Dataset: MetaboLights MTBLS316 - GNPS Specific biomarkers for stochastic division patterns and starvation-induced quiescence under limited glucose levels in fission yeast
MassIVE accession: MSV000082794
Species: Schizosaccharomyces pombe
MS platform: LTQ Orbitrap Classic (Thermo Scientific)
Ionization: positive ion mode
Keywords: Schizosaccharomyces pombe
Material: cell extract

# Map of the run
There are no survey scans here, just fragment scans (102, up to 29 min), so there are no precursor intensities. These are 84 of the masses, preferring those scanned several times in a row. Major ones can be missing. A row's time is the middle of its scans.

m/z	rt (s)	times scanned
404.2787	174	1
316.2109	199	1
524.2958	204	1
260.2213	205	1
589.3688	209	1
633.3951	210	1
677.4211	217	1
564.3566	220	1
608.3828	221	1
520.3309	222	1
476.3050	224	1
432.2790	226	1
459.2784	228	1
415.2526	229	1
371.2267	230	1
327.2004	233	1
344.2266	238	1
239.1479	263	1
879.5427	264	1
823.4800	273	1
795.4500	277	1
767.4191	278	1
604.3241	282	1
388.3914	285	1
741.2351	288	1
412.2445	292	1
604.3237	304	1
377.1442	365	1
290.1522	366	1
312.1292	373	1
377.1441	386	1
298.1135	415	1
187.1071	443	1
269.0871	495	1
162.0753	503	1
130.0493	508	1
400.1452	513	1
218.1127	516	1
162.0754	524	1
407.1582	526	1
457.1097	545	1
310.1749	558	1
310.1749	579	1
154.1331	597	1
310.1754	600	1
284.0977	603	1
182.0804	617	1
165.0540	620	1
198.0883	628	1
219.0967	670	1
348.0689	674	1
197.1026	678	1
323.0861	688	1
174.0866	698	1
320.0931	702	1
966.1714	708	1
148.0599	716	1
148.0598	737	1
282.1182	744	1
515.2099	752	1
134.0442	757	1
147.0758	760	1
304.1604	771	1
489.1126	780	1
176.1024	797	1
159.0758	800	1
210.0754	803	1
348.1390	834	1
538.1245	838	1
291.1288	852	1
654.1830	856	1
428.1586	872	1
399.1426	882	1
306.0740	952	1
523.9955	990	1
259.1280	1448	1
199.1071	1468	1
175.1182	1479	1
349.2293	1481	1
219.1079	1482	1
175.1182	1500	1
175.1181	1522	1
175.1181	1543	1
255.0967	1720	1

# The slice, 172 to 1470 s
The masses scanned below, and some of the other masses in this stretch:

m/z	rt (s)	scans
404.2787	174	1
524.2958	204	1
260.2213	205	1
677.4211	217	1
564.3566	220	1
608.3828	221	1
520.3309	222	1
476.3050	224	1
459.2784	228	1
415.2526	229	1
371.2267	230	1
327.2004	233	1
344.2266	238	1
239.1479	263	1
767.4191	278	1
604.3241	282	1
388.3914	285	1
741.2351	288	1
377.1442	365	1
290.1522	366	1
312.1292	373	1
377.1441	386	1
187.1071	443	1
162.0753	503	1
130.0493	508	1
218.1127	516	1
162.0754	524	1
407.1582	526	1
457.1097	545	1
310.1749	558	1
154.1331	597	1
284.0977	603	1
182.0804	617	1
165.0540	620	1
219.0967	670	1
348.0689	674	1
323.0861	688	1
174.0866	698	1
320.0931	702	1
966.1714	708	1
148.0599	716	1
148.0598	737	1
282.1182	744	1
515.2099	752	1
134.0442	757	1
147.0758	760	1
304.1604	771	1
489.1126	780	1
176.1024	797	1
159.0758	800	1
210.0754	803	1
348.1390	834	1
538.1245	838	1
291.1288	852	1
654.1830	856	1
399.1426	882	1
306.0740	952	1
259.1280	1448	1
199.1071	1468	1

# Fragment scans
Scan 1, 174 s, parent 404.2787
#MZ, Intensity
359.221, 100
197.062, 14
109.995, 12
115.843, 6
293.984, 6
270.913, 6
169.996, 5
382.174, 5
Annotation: Best ion formula, uncertain: C24H38NO4+. (p = 0.73).
Annotated peaks:
- 359.221 C22H31O4+

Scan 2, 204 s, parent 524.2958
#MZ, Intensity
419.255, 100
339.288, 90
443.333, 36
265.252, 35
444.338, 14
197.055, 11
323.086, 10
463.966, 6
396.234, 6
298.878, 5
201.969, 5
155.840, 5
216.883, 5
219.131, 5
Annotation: The ion is C24H47NO9P+. (p = 0.96). Class: Glycerophospholipids.
Annotated peaks:
- 265.252 C18H33O+
- 323.086 C12H20O8P+
- 339.288 C21H39O3+
- 419.255 C21H40O6P+

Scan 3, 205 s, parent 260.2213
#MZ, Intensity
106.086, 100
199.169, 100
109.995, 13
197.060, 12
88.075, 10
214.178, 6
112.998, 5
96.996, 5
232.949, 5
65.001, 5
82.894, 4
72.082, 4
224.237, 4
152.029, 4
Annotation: Likely formula C14H29NO3 ([M+H]+, ion C14H30NO3+). (p = 0.92). Class: Fatty Acyls.
Annotated peaks:
- 65.001 C4HO+
- 72.082 C4H10N+
- 88.075 C4H10NO+
- 106.086 C4H12NO2+
- 199.169 C12H23O2+
- 214.178 C12H24NO2+
Chance of each structure for C14H29NO3 [M+H]+:
- N,N-bis(2-hydroxyethyl)decanamide, CCCCCCCCCC(=O)N(CCO)CCO, p=0.32
- other, p=0.68

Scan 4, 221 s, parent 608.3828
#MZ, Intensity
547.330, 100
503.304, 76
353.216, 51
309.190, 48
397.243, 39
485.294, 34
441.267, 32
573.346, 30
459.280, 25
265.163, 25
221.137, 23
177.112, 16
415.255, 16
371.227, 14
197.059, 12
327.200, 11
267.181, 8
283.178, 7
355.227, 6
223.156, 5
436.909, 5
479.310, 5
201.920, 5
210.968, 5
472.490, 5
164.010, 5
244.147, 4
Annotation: [M+NH4]+ of C26H54O14; best candidate, uncertain: HO-PEG13-OH, OCCOCCOCCOCCOCCOCCOCCOCCOCCOCCOCCOCCOCCO. (p = 0.66).
Annotated peaks:
- 177.112 C8H17O4+
- 221.137 C10H21O5+
- 265.163 C12H25O6+
- 309.190 C14H29O7+
- 327.200 C14H31O8+
- 371.227 C16H35O9+
- 415.255 C18H39O10+
- 459.280 C20H43O11+
- 503.304 C22H47O12+
- 547.330 C24H51O13+
- 573.346 C26H53O13+
Chance of each structure for C26H54O14 [M+NH4]+:
- HO-PEG13-OH, OCCOCCOCCOCCOCCOCCOCCOCCOCCOCCOCCOCCOCCO, p=0.66
- other, p=0.34

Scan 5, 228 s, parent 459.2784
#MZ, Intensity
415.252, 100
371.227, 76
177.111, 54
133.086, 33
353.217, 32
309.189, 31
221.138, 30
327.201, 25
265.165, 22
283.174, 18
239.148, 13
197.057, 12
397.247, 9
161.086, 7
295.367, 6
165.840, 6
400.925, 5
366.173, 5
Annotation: [M+H]+ of C20H42O11. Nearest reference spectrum decaethylene glycol, OCCOCCOCCOCCOCCOCCOCCOCCOCCOCCO; the fit is partial, so an isomer is as likely.
Annotated peaks:
- 133.086 C6H13O3+
- 177.111 C8H17O4+
- 221.138 C10H21O5+
- 239.148 C10H23O6+
- 265.165 C12H25O6+
- 283.174 C12H27O7+
- 309.189 C14H29O7+
- 327.201 C14H31O8+
- 353.217 C16H33O8+
- 371.227 C16H35O9+
- 415.252 C18H39O10+

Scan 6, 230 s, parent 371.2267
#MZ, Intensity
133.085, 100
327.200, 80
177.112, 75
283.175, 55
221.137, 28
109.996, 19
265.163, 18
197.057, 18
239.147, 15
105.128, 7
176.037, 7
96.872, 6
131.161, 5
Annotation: The ion is C16H35O9+. (p = 1.00). Class: Organooxygen compounds.
Annotated peaks:
- 133.085 C6H13O3+
- 177.112 C8H17O4+
- 221.137 C10H21O5+
- 239.147 C10H23O6+
- 265.163 C12H25O6+
- 283.175 C12H27O7+
- 327.200 C14H31O8+

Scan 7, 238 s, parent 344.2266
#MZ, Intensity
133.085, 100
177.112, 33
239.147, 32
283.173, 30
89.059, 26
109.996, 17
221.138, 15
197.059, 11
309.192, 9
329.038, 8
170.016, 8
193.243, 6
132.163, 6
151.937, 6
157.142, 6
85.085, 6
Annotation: [M+NH4]+ of C14H30O8; best candidate, uncertain: heptaethylene glycol, OCCOCCOCCOCCOCCOCCOCCO. (p = 0.67). Class: Organooxygen compounds.
Annotated peaks:
- 89.059 C4H9O2+
- 133.085 C6H13O3+
- 177.112 C8H17O4+
- 239.147 C10H23O6+
- 283.173 C12H27O7+
Chance of each structure for C14H30O8 [M+NH4]+:
- heptaethylene glycol, OCCOCCOCCOCCOCCOCCOCCO, p=0.67
- other, p=0.33

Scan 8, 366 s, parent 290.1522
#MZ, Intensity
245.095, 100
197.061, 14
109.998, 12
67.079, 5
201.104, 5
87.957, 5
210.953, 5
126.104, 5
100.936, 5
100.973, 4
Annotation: Losses from the precursor: C2H7N to 245.095. Formula candidates: C20H20NO+ 0.66; C12H24N3O3S+ 0.10. The first would be C20H19NO as [M+H]+.

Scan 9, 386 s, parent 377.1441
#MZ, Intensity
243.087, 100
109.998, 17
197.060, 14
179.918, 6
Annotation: C17H20N4O6, seen as [M+H]+; assigned to Riboflavin, Cc1cc2nc3c(=O)[nH]c(=O)nc-3n(CC(O)C(O)C(O)CO)c2cc1C. (p = 0.93).
Annotated peaks:
- 109.998 C3N3O2+
Chance of each structure for C17H20N4O6 [M+H]+:
- Riboflavin, Cc1cc2nc3c(=O)[nH]c(=O)nc-3n(CC(O)C(O)C(O)CO)c2cc1C, p=0.93
- other, p=0.07

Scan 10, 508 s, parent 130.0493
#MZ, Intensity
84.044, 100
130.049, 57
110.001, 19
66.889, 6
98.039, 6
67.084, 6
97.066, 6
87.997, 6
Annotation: Likely formula C5H7NO3 ([M+H]+, ion C5H8NO3+). (p = 0.98).
Annotated peaks:
- 84.044 C4H6NO+
- 130.049 precursor
Chance of each structure for C5H7NO3 [M+H]+:
- Pyroglutamic acid, O=C1CCC(C(=O)O)N1, p=0.15
- other, p=0.85

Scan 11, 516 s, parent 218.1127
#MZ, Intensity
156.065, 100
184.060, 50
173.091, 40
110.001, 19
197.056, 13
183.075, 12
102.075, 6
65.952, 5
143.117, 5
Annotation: Likely formula C8H15N3O4 ([M+H]+, ion C8H16N3O4+). (p = 0.99). Class: Carboxylic acids and derivatives.
Annotated peaks:
- 143.117 C7H15N2O+
- 156.065 C7H10NO3+
- 173.091 C7H13N2O3+
- 183.075 C8H11N2O3+
Chance of each structure for C8H15N3O4 [M+H]+:
- Alanyl-l-glutamine, CC(N)C(=O)NC(CCC(N)=O)C(=O)O, p=0.06
- CC(NC(CCC(N)=O)C(=O)O)C(N)=O, p=0.05
- other, p=0.89

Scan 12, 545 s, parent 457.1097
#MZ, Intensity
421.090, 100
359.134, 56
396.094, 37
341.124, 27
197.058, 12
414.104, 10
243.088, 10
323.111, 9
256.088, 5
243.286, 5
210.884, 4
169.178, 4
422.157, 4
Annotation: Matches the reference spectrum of flavin mononucleotide. Formula C17H21N4O9P, ion [M+H]+, structure Cc1cc2nc3c(=O)[nH]c(=O)nc-3n(CC(O)C(O)C(O)COP(=O)(O)O)c2cc1C. Compound class: Nucleosides, nucleotides, and analogues / Flavin nucleotides.
Annotated peaks:
- 341.124 C15H22N2O5P+
- 359.134 C17H19N4O5+
- 396.094 C16H19N3O7P+
- 421.090 C17H18N4O7P+

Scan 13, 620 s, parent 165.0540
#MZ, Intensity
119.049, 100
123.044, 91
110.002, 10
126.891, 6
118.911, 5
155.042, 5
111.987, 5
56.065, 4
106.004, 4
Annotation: The ion is C9H9O3+. (p = 0.98).
Annotated peaks:
- 119.049 C8H7O+
- 123.044 C7H7O2+

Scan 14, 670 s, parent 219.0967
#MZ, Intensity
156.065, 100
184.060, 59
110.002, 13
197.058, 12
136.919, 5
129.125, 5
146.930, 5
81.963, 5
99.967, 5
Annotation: Best ion formula, uncertain: C8H15N2O5+. This spectrum alone may not be enough to confirm it. (p = 0.84).
Annotated peaks:
- 156.065 C7H10NO3+
- 184.060 C8H10NO4+

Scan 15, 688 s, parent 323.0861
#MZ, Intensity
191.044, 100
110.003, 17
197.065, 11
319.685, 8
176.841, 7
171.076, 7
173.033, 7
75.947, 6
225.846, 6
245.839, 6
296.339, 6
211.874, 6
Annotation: Losses from the precursor: C5H8O4 to 191.044. Formula candidates: C14H15N2O7+ 0.39.

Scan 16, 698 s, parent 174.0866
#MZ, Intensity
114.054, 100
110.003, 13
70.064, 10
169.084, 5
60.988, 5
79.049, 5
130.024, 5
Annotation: Likely formula C6H11N3O3 ([M+H]+, ion C6H12N3O3+). (p = 0.87).
Annotated peaks:
- 70.064 C4H8N+
- 114.054 C5H8NO2+
- 130.024 C3H4N3O3+

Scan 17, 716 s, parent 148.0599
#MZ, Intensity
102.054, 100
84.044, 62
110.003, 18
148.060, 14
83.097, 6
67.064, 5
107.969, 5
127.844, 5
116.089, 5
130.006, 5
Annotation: Likely formula C5H9NO4 ([M+H]+, ion C5H10NO4+). (p = 0.98). Class: Carboxylic acids and derivatives.
Annotated peaks:
- 84.044 C4H6NO+
- 102.054 C4H8NO2+
- 148.060 precursor
Chance of each structure for C5H9NO4 [M+H]+:
- glutamic acid, NC(CCC(=O)O)C(=O)O, p=0.30
- threo-beta-Methylaspartic acid, CC(C(=O)O)C(N)C(=O)O, p=0.07
- 4-Hydroxyglutamate semialdehyde, NC(CC(O)C=O)C(=O)O, p=0.04
- other, p=0.59

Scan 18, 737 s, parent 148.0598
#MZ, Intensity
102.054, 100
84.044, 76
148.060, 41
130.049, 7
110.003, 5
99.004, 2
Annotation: C5H9NO4, seen as [M+H]+; assigned to glutamic acid, NC(CCC(=O)O)C(=O)O. (p = 0.91).
Annotated peaks:
- 84.044 C4H6NO+
- 102.054 C4H8NO2+
- 130.049 C5H8NO3+
- 148.060 precursor
Chance of each structure for C5H9NO4 [M+H]+:
- glutamic acid, NC(CCC(=O)O)C(=O)O, p=0.91
- other, p=0.09

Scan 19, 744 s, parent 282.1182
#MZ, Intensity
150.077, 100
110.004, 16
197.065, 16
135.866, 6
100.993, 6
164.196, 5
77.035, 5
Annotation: The ion is C11H16N5O4+. (p = 0.96).
Annotated peaks:
- 150.077 C6H8N5+

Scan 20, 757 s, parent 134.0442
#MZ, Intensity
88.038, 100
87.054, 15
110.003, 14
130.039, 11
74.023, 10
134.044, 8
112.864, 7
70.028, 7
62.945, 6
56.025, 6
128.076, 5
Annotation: Likely formula C4H7NO4 ([M+H]+, ion C4H8NO4+). (p = 0.99). Class: Carboxylic acids and derivatives.
Annotated peaks:
- 70.028 C3H4NO+
- 74.023 C2H4NO2+
- 88.038 C3H6NO2+
- 134.044 precursor
Chance of each structure for C4H7NO4 [M+H]+:
- Aspartic acid, NC(CC(=O)O)C(=O)O, p=0.49
- 3-amino-2-hydroxy-4-oxobutanoic acid, NC(C=O)C(O)C(=O)O (in silico), p=0.04
- 2-amino-4,4-dihydroxybut-3-enoic acid, NC(C=C(O)O)C(=O)O, p=0.04
- other, p=0.43

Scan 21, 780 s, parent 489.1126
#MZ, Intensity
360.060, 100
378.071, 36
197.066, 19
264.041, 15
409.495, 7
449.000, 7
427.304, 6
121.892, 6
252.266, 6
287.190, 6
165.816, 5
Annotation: The ion is C14H27N4O11P2+. (p = 1.00) Class: Pyrimidine nucleotides.

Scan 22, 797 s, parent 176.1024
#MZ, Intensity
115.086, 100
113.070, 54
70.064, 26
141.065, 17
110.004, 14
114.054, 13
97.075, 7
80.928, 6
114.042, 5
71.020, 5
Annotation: Likely Citrulline, NC(=O)NCCCC(N)C(=O)O (C6H13N3O3, [M+H]+). (p = 0.86). Class: Carboxylic acids and derivatives.
Annotated peaks:
- 70.064 C4H8N+
- 97.075 C5H9N2+
- 113.070 C5H9N2O+
- 114.054 C5H8NO2+
- 115.086 C5H11N2O+
- 141.065 C6H9N2O2+
Chance of each structure for C6H13N3O3 [M+H]+:
- Citrulline, NC(=O)NCCCC(N)C(=O)O, p=0.86
- other, p=0.14

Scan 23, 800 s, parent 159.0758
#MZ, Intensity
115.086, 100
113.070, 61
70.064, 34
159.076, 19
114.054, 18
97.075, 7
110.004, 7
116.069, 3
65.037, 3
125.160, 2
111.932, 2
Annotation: Likely formula C6H10N2O3 ([M+H]+, ion C6H11N2O3+). (p = 0.88). Class: Carboxylic acids and derivatives.
Annotated peaks:
- 70.064 C4H8N+
- 97.075 C5H9N2+
- 113.070 C5H9N2O+
- 114.054 C5H8NO2+
- 115.086 C5H11N2O+
- 159.076 precursor
Chance of each structure for C6H10N2O3 [M+H]+:
- 3-amino-2-oxopiperidine-1-carboxylic acid, NC1CCCN(C(=O)O)C1=O, p=0.09
- 2-oxo-1,3-diazepane-4-carboxylic acid, O=C1NCCCC(C(=O)O)N1, p=0.05
- other, p=0.86

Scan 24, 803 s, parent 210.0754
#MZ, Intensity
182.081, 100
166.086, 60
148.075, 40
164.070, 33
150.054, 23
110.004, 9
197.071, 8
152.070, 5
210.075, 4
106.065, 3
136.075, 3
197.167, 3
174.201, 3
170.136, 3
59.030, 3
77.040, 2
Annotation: Likely formula C10H11NO4 ([M+H]+, ion C10H12NO4+). (p = 0.92).
Annotated peaks:
- 148.075 C9H10NO+
- 150.054 C8H8NO2+
- 152.070 C8H10NO2+
- 164.070 C9H10NO2+
- 166.086 C9H12NO2+
- 182.081 C9H12NO3+
- 210.075 precursor

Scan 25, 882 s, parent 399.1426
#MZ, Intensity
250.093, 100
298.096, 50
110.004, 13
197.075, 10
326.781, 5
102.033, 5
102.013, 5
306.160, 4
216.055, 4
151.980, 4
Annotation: The ion is C15H23N6O5S+. (p = 1.00).
Annotated peaks:
- 102.033 C7H4N+
- 250.093 C10H12N5O3+
- 298.096 C11H16N5O3S+

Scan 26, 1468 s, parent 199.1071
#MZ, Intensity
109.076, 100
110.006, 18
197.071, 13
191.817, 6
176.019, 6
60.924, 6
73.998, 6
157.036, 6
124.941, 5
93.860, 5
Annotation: Likely formula C9H14N2O3 ([M+H]+, ion C9H15N2O3+). (p = 0.91).
Annotated peaks:
- 109.076 C6H9N2+

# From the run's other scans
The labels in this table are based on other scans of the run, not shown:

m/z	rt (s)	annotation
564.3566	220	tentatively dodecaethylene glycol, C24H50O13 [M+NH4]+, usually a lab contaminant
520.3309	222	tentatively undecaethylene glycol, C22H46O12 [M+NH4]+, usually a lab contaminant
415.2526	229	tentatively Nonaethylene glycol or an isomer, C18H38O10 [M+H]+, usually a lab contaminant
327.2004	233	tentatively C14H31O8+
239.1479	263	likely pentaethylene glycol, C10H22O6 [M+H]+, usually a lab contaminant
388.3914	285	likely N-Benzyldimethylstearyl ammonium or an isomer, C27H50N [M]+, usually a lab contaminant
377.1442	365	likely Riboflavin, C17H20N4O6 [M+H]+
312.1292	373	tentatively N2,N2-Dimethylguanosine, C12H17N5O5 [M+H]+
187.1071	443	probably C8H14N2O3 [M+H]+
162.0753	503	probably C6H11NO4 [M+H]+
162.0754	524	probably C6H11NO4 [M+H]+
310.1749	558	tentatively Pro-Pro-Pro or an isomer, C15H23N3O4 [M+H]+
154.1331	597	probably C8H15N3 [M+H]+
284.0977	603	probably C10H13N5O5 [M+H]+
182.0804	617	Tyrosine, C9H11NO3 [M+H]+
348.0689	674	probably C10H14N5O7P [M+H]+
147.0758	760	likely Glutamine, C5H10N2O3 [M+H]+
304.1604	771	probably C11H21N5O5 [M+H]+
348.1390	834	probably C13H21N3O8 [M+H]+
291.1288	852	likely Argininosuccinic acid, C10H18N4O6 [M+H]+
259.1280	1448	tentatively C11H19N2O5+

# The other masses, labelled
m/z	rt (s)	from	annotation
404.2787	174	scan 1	tentatively C24H38NO4+
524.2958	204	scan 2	C24H47NO9P+
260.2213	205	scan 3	probably C14H29NO3 [M+H]+
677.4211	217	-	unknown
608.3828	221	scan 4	tentatively HO-PEG13-OH, C26H54O14 [M+NH4]+, usually a lab contaminant
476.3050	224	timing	probably [M+NH4]+ of the molecule that gives 459.2784 (tentatively decaethylene glycol or an isomer), usually a lab contaminant
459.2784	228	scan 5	tentatively decaethylene glycol or an isomer, C20H42O11 [M+H]+, usually a lab contaminant
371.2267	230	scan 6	C16H35O9+
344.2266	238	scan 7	tentatively heptaethylene glycol, C14H30O8 [M+NH4]+, usually a lab contaminant
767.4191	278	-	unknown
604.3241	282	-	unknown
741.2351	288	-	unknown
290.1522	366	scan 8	unknown
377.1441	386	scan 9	Riboflavin, C17H20N4O6 [M+H]+
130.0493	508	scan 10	probably C5H7NO3 [M+H]+
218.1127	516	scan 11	probably C8H15N3O4 [M+H]+
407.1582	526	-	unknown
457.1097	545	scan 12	putatively flavin mononucleotide, C17H21N4O9P [M+H]+
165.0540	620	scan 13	C9H9O3+
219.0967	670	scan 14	tentatively C8H15N2O5+
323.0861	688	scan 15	unknown
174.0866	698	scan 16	probably C6H11N3O3 [M+H]+
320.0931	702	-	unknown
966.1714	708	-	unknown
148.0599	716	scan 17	probably C5H9NO4 [M+H]+
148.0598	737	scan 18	glutamic acid, C5H9NO4 [M+H]+
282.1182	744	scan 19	C11H16N5O4+
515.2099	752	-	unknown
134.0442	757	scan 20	probably C4H7NO4 [M+H]+
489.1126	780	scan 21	C14H27N4O11P2+
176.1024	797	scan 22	likely Citrulline, C6H13N3O3 [M+H]+
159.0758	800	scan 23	probably C6H10N2O3 [M+H]+
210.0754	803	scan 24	probably C10H11NO4 [M+H]+
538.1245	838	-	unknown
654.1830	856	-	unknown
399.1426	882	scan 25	C15H23N6O5S+
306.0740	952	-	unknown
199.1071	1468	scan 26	probably C9H14N2O3 [M+H]+

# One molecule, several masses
- At 228 s, 2 masses probably come from one molecule, tentatively decaethylene glycol or an isomer (C20H42O11), usually a lab contaminant: 459.2784 [M+H]+ and 476.3050 [M+NH4]+.